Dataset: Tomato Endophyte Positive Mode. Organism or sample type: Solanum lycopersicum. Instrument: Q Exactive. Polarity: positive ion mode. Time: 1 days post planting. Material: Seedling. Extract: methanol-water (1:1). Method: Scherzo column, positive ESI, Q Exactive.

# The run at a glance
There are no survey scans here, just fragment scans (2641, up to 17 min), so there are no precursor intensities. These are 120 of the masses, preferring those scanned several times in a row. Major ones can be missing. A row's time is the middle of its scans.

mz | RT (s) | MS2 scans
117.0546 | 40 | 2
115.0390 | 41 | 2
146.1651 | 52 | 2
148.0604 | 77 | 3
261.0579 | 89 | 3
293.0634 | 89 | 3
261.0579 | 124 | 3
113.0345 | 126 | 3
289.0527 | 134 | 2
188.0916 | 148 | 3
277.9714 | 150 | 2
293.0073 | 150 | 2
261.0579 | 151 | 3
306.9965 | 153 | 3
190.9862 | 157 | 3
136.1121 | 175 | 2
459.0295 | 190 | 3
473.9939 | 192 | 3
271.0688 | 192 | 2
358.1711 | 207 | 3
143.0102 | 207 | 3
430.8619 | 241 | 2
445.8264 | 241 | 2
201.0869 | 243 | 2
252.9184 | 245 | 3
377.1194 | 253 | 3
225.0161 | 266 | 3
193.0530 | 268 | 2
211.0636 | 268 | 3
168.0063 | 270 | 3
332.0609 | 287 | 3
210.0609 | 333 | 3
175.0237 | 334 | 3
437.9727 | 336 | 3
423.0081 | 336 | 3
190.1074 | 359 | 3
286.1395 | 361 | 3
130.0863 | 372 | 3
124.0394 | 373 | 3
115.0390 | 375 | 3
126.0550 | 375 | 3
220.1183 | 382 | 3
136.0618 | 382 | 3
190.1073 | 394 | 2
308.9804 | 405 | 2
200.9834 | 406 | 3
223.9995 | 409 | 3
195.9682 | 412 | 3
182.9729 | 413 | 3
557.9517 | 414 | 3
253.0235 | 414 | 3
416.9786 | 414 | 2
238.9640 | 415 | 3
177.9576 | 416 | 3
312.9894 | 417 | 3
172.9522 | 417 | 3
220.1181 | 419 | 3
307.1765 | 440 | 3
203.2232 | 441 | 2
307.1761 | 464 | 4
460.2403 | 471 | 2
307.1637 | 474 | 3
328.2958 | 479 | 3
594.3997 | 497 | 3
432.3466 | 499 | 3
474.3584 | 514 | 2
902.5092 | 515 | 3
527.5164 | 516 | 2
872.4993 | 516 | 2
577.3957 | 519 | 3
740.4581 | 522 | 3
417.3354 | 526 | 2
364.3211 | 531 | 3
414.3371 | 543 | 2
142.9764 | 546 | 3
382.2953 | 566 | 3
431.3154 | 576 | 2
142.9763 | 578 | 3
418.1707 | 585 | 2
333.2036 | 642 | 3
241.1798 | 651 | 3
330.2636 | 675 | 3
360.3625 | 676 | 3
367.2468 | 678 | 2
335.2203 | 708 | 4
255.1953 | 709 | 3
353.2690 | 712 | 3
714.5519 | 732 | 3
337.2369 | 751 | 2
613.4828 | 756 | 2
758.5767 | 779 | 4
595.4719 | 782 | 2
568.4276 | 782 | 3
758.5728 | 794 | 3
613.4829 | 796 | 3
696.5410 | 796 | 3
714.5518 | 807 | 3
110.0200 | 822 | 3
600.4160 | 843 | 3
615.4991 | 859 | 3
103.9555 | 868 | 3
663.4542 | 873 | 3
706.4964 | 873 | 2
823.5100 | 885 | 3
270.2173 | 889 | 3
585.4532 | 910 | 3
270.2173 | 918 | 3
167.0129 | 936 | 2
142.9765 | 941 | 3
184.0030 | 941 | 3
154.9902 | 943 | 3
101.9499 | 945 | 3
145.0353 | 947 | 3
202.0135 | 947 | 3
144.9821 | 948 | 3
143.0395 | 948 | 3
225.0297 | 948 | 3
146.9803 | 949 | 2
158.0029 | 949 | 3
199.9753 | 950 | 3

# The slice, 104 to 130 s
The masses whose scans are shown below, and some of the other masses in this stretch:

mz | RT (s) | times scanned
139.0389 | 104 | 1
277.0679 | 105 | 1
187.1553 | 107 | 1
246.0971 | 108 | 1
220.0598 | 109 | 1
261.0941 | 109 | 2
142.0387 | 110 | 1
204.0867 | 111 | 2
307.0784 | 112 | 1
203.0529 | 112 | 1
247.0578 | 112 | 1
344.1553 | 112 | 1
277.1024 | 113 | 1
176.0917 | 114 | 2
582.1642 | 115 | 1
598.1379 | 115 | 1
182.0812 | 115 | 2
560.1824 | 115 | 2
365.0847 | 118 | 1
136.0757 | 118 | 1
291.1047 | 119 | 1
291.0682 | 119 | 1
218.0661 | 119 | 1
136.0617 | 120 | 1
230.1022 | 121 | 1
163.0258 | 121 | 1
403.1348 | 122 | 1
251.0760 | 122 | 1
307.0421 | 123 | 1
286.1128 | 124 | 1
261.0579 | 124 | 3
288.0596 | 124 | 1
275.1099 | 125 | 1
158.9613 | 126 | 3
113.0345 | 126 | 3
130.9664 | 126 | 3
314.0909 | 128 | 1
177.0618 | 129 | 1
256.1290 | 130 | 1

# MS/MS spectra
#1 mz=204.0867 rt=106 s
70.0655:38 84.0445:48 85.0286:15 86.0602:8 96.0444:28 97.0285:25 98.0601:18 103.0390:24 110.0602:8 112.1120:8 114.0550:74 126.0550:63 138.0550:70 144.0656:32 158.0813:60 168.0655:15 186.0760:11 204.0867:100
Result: Composition C8H14NO5+; not identified further. Confidence 1.00.
Possible structures for C8H13NO5 [M+H]+ (probability):
0.36 1-(3-carboxy-3-hydroxypropyl)azetidine-2-carboxylic acid, O=C(O)C(O)CCN1CCC1C(=O)O
0.64 something else
Peak assignments:
70.0655 C4H8N+
84.0445 C4H6NO+
85.0286 C4H5O2+
86.0602 C4H8NO+
96.0444 C5H6NO+
97.0285 C5H5O2+
98.0601 C5H8NO+
103.0390 C4H7O3+
110.0602 C6H8NO+
114.0550 C5H8NO2+
126.0550 C6H8NO2+
138.0550 C7H8NO2+
144.0656 C6H10NO3+
158.0813 C7H12NO3+
168.0655 C8H10NO3+
186.0760 C8H12NO4+
204.0867 precursor

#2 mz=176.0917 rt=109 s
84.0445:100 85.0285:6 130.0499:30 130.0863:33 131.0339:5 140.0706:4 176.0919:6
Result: [M+H]+ of C7H13NO4, probably Poly(gamma-ethyl L-glutamate), CCOC(=O)CCC(N)C(=O)O. Confidence 0.77. Class: Carboxylic acids and derivatives.
Possible structures for C7H13NO4 [M+H]+ (probability):
0.77 Poly(gamma-ethyl L-glutamate), CCOC(=O)CCC(N)C(=O)O
0.23 something else
Peak assignments:
84.0445 C4H6NO+
85.0285 C4H5O2+
130.0499 C5H8NO3+
130.0863 C6H12NO2+
131.0339 C5H7O4+
176.0919 precursor

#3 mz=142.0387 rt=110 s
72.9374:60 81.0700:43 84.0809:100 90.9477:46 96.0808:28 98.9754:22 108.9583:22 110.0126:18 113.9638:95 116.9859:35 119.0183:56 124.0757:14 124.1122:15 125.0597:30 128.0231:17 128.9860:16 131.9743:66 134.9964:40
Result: Mass differences fit CH4O to 110.0126. Formula: undetermined. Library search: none.

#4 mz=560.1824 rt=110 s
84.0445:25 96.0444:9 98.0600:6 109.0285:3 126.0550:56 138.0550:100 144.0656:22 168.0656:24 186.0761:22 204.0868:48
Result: Composition C20H34NO17+; not identified further. Confidence 0.99. Class: Organooxygen compounds.
Peak assignments:
84.0445 C4H6NO+
96.0444 C5H6NO+
98.0600 C5H8NO+
126.0550 C6H8NO2+
138.0550 C7H8NO2+
144.0656 C6H10NO3+
168.0656 C8H10NO3+
186.0761 C8H12NO4+
204.0868 C8H14NO5+

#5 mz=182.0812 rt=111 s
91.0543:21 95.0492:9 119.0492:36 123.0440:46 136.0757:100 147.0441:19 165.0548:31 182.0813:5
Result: Composition C9H12NO3+; not identified further. Confidence 1.00. Class: Carboxylic acids and derivatives.
Peak assignments:
91.0543 C7H7+
95.0492 C6H7O+
119.0492 C8H7O+
123.0440 C7H7O2+
136.0757 C8H10NO+
147.0441 C9H7O2+
165.0548 C9H9O3+
182.0813 precursor

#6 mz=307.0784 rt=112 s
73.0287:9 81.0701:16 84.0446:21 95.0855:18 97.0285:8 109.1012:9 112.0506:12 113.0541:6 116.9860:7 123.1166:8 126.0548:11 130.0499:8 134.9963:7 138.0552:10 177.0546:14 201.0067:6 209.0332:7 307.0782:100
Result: Small ions: 130.0499 C5H8NO3+, 123.1166 C9H15+, 112.0506 C4H6N3O+, 109.1012 C8H13+, 97.0285 C5H5O2+, 95.0855 C7H11+, 84.0446 C4H6NO+, 81.0701 C6H9+, 73.0287 C3H5O2+. Candidate ion formulas, none certain: C11H11N6O5+ 0.22. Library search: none.

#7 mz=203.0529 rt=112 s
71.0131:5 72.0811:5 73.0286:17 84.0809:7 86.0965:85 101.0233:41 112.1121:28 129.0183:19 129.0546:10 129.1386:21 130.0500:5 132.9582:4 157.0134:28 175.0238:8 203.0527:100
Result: Small ions: 157.0134 C6H5O5+, 130.0500 C5H8NO3+, 73.0286 C3H5O2+. Formula: undetermined. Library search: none.

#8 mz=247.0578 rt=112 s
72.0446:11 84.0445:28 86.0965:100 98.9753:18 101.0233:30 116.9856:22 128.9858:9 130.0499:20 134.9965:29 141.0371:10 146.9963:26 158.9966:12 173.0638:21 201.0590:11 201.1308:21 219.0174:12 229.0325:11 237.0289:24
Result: Small ions: 130.0499 C5H8NO3+, 101.0233 C4H5O3+, 86.0965 C5H12N+, 84.0445 C4H6NO+, 72.0446 C3H6NO+. Formula: undetermined. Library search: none.

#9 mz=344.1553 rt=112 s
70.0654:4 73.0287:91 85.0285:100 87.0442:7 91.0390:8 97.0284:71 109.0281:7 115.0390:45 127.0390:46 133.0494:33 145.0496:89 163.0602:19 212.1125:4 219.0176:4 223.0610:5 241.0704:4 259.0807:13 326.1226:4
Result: Likely formula C12H22O10 ([M+NH4]+, ion C12H26NO10+). Confidence 0.96. Class: Organooxygen compounds.
Peak assignments:
73.0287 C3H5O2+
85.0285 C4H5O2+
87.0442 C4H7O2+
91.0390 C3H7O3+
97.0284 C5H5O2+
109.0281 C6H5O2+
115.0390 C5H7O3+
127.0390 C6H7O3+
133.0494 C5H9O4+
145.0496 C6H9O4+
163.0602 C6H11O5+
241.0704 C11H13O6+
259.0807 C11H15O7+

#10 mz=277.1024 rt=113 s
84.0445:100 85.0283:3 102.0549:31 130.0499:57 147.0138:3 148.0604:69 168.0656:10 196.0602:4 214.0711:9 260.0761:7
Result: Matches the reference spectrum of .gamma.-Glutamyl-L-glutamic Acid. Formula C10H16N2O7, ion [M+H]+, structure NC(CCC(=O)NC(CCC(=O)O)C(=O)O)C(=O)O.
Peak assignments:
84.0445 C4H6NO+
85.0283 C4H5O2+
102.0549 C4H8NO2+ (piece *CCC(N)C(=O)O)
130.0499 C5H8NO3+ (piece *C(=O)CCC(N)C(=O)O)
148.0604 C5H10NO4+ (piece *NC(CCC(=O)O)C(=O)O)
168.0656 C8H10NO3+
196.0602 C9H10NO4+
214.0711 C9H12NO5+
260.0761 C10H14NO7+

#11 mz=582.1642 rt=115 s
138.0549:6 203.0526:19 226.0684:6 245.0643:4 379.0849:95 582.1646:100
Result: Likely formula C20H33NO17 ([M+Na]+, ion C20H33NNaO17+). Confidence 0.99. Class: Organooxygen compounds.
Peak assignments:
138.0549 C7H8NO2+
203.0526 C6H12NaO6+
226.0684 C8H13NNaO5+
379.0849 C12H20NaO12+
582.1646 precursor

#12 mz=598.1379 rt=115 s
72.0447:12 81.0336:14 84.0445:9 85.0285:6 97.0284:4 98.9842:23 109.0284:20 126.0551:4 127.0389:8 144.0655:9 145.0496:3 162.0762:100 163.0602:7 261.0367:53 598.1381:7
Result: Comes out with scan 11, and the two masses fit one molecule, C20H33NO17, as [M+Na]+ there and [M+K]+ here. Going by this scan only: Composition C18H33NO19P+; not identified further. Confidence 0.94. Class: Organooxygen compounds.
Peak assignments:
72.0447 C3H6NO+
81.0336 C5H5O+
84.0445 C4H6NO+
85.0285 C4H5O2+
98.9842 H4O4P+
109.0284 C6H5O2+
126.0551 C6H8NO2+
127.0389 C6H7O3+
144.0655 C6H10NO3+
162.0762 C6H12NO4+
163.0602 C6H11O5+
261.0367 C6H14O9P+
598.1381 precursor

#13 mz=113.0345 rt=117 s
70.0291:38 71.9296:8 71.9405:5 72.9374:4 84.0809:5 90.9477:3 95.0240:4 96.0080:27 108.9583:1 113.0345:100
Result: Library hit: Uracil; C4H4N2O2; [M+H]+; O=c1cc[nH]c(=O)[nH]1.
Peak assignments:
70.0291 C3H4NO+
95.0240 C4H3N2O+
96.0080 C4H2NO2+
113.0345 precursor

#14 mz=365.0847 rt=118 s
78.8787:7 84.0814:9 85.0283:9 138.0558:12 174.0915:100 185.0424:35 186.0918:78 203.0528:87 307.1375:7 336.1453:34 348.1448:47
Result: Composition C15H18NaO9+; not identified further. This scan alone may not settle the call.

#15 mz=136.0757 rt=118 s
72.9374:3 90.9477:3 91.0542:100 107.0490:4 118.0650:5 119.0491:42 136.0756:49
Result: Composition C8H10NO+; not identified further. Possibly formed in the source. Confidence 1.00.
Peak assignments:
91.0542 C7H7+
118.0650 C8H8N+
119.0491 C8H7O+
136.0756 precursor

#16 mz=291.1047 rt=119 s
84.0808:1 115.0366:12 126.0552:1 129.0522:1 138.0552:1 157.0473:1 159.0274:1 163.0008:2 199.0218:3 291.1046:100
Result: Small ions: 138.0552 C7H8NO2+, 126.0552 C6H8NO2+, 84.0808 C5H10N+. Formula: undetermined. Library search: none.

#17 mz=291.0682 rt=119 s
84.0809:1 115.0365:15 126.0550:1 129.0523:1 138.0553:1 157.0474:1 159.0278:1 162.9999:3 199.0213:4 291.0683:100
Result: Likely formula C9H16O9 ([M+Na]+, ion C9H16NaO9+). Confidence 0.99.
Possible structures for C9H16O9 [M+Na]+ (probability):
0.09 O=C(O)C1OC(OCC(O)CO)C(O)C(O)C1O (in silico)
0.08 O=C(O)C1OC(OC(CO)CO)C(O)C(O)C1O (in silico)
0.83 something else
Peak assignments:
115.0365 C3H8NaO3+
129.0523 C4H10NaO3+
157.0474 C5H10NaO4+
199.0213 C6H8NaO6+
291.0683 precursor

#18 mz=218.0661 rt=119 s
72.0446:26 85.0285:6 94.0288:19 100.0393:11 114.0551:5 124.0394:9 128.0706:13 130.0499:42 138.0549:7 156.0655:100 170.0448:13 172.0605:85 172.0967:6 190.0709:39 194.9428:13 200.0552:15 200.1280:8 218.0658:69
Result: Composition C8H12NO6+; not identified further. Confidence 0.98.
Peak assignments:
72.0446 C3H6NO+
85.0285 C4H5O2+
94.0288 C5H4NO+
100.0393 C4H6NO2+
114.0551 C5H8NO2+
124.0394 C6H6NO2+
128.0706 C6H10NO2+
130.0499 C5H8NO3+
138.0549 C7H8NO2+
156.0655 C7H10NO3+
170.0448 C7H8NO4+
172.0605 C7H10NO4+
190.0709 C7H12NO5+
200.0552 C8H10NO5+
218.0658 precursor

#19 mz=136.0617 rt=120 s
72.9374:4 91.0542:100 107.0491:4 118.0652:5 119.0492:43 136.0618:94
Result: Composition C5H6N5+; not identified further. Much of the strong signal is not assigned to this ion.

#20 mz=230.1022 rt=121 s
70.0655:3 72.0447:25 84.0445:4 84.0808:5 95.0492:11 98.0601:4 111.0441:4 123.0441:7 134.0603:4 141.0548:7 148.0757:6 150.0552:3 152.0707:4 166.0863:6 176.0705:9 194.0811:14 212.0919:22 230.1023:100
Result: Composition C10H16NO5+; not identified further. Confidence 0.99.
Peak assignments:
70.0655 C4H8N+
72.0447 C3H6NO+
84.0445 C4H6NO+
84.0808 C5H10N+
95.0492 C6H7O+
98.0601 C5H8NO+
111.0441 C6H7O2+
123.0441 C7H7O2+
134.0603 C8H8NO+
141.0548 C7H9O3+
148.0757 C9H10NO+
150.0552 C8H8NO2+
152.0707 C8H10NO2+
166.0863 C9H12NO2+
176.0705 C10H10NO2+
194.0811 C10H12NO3+
212.0919 C10H14NO4+
230.1023 precursor

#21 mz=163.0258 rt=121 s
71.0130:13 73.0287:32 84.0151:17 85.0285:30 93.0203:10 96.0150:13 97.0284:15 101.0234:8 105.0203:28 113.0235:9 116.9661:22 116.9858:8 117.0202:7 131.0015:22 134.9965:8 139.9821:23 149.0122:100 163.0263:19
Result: Small ions: 113.0235 C5H5O3+, 101.0234 C4H5O3+, 97.0284 C5H5O2+, 85.0285 C4H5O2+, 73.0287 C3H5O2+, 71.0130 C3H3O2+. Formula: undetermined. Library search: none.

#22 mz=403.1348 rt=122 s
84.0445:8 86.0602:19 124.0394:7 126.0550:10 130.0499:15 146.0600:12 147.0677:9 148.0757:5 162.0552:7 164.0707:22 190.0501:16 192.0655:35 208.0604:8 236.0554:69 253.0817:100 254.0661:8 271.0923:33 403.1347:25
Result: Likely formula C16H22N2O10 ([M+H]+, ion C16H23N2O10+). Confidence 0.92. Class: Carboxylic acids and derivatives.
Possible structures for C16H22N2O10 [M+H]+ (probability):
0.21 NC(=O)CCC(NC(=O)c1ccc(COC2OCC(O)C(O)C2O)o1)C(=O)O (in silico)
0.79 something else
Peak assignments:
84.0445 C4H6NO+
86.0602 C4H8NO+
124.0394 C6H6NO2+
126.0550 C6H8NO2+
130.0499 C5H8NO3+
146.0600 C9H8NO+
148.0757 C9H10NO+
162.0552 C9H8NO2+
164.0707 C9H10NO2+
190.0501 C10H8NO3+
192.0655 C10H10NO3+
208.0604 C10H10NO4+
236.0554 C11H10NO5+
253.0817 C11H13N2O5+
254.0661 C11H12NO6+
271.0923 C11H15N2O6+
403.1347 precursor

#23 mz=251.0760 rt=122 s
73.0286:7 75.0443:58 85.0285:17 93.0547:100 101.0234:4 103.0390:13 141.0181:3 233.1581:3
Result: Tentative composition C9H15O8+. Confidence 0.76.
Possible structures for C9H14O8 [M+H]+ (probability):
0.19 O=C1OC(C(O)CO)C(OCC(O)CO)=C1O
0.12 O=C1OC(C(O)CO)C(O)=C1OCC(O)CO
0.05 O=C1OC(C(CO)OCC(O)CO)C(O)=C1O
0.64 something else
Peak assignments:
73.0286 C3H5O2+
75.0443 C3H7O2+
85.0285 C4H5O2+
93.0547 C3H9O3+
101.0234 C4H5O3+
103.0390 C4H7O3+

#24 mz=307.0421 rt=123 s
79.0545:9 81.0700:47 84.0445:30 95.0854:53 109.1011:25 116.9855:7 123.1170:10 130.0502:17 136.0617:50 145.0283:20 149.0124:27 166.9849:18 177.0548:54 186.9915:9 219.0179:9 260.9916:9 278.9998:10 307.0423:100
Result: Comes out with scan 17, and together they fit one molecule, C9H16O9, as [M+Na]+ there and [M+K]+ here. Going by this scan only: Small ions: 95.0854 C7H11+, 84.0445 C4H6NO+, 81.0700 C6H9+, 79.0545 C6H7+. Formula: undetermined. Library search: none.

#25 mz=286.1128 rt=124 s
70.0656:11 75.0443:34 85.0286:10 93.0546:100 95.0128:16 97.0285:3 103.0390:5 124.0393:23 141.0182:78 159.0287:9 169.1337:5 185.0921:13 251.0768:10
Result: Appears at about the same time as scan 17, and together they fit one molecule, C9H16O9, as [M+Na]+ there and [M+NH4]+ here. The ion is then C9H20NO9+.
Peak assignments:
75.0443 C3H7O2+
85.0286 C4H5O2+
93.0546 C3H9O3+
95.0128 C5H3O2+
103.0390 C4H7O3+
141.0182 C6H5O4+
159.0287 C6H7O5+
251.0768 C9H15O8+

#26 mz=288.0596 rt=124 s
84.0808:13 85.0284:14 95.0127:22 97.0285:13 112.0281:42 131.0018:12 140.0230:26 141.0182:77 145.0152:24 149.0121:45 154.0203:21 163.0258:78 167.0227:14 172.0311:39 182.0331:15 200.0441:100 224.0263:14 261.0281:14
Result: Mass differences fit C6H8O6 to 112.0281. Small ions: 97.0285 C5H5O2+, 95.0127 C5H3O2+, 85.0284 C4H5O2+, 84.0808 C5H10N+. Formula: undetermined. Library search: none.

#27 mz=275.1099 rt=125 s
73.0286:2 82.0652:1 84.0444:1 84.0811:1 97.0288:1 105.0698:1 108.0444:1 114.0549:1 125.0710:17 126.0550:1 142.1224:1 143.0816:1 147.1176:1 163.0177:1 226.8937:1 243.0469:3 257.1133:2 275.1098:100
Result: Composition C10H20NaO7+; not identified further. This scan alone may not settle the call.

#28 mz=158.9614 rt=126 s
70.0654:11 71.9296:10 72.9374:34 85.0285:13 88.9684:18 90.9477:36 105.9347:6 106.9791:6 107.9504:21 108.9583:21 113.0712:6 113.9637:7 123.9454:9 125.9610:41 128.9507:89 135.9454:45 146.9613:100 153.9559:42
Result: Likely salt cluster ion. Confidence 0.80.

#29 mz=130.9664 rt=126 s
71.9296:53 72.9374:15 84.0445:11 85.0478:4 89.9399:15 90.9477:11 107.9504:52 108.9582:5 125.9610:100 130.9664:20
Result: Likely inorganic or metal-containing ion. Confidence 0.80.

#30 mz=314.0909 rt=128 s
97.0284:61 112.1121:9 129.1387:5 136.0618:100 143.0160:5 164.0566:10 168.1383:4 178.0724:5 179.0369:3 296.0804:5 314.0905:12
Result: Formula C11H15N5O4S, ion [M+H]+. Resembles 5'-Deoxy-5'-(methylsulfinyl)adenosine (CS(=O)CC1OC(n2cnc3c(N)ncnc32)C(O)C1O) but not peak for peak; possibly an isomer.
Peak assignments:
97.0284 C5H5O2+
136.0618 C5H6N5+
143.0160 C6H7O2S+
164.0566 C6H6N5O+
178.0724 C7H8N5O+
314.0905 precursor

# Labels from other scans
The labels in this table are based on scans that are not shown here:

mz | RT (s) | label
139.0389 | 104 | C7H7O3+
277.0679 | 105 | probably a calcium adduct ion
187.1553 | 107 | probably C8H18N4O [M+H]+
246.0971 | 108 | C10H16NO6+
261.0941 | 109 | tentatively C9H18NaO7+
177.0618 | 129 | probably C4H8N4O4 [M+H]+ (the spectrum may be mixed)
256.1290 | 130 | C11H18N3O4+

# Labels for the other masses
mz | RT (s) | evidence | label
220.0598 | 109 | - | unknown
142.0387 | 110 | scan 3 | unknown
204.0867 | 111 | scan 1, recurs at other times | C8H14NO5+ (perhaps background, or a peak's tail)
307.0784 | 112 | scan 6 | unknown
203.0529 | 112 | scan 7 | unknown
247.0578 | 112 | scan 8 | unknown
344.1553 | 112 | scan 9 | probably C12H22O10 [M+NH4]+
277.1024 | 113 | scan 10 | putatively .gamma.-Glutamyl-L-glutamic Acid, C10H16N2O7 [M+H]+
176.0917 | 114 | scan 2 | likely Poly(gamma-ethyl L-glutamate), C7H13NO4 [M+H]+
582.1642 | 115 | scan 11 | probably C20H33NO17 [M+Na]+
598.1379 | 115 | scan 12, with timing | C18H33NO19P+, though it may just be [M+K]+ of the molecule that gives 582.1642 (C20H33NO17)
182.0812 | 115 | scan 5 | C9H12NO3+
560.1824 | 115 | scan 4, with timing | probably [M+H]+ of the molecule that gives 582.1642 (C20H33NO17)
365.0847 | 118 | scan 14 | probably C15H18NaO9+
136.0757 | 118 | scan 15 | C8H10NO+
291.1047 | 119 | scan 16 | unknown
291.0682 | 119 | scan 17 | probably C9H16O9 [M+Na]+
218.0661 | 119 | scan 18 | C8H12NO6+
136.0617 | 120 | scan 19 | probably C5H6N5+ (the spectrum may be mixed)
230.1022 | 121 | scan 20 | C10H16NO5+
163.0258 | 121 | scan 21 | unknown
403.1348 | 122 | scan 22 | probably C16H22N2O10 [M+H]+
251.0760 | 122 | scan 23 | tentatively C9H15O8+
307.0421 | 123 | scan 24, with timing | probably [M+K]+ of the molecule that gives 291.0682 (C9H16O9)
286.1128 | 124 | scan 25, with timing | probably [M+NH4]+ of the molecule that gives 291.0682 (C9H16O9)
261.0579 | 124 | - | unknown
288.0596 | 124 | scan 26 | unknown
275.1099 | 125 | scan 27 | probably C10H20NaO7+
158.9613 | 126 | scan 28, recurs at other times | probably a salt cluster ion (perhaps background, or a peak's tail)
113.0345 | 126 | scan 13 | putatively Uracil, C4H4N2O2 [M+H]+
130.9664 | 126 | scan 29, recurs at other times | probably an inorganic or metal-containing ion (perhaps background, or a peak's tail)
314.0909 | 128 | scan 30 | tentatively 5'-Deoxy-5'-(methylsulfinyl)adenosine or an isomer, C11H15N5O4S [M+H]+

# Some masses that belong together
- At 115 s, 2 masses probably come from one molecule, C20H33NO17: 582.1642 [M+Na]+ and 560.1824 [M+H]+.
- At 119 s, 3 masses probably come from one molecule, C9H16O9: 291.0682 [M+Na]+, 286.1128 [M+NH4]+ and 307.0421 [M+K]+.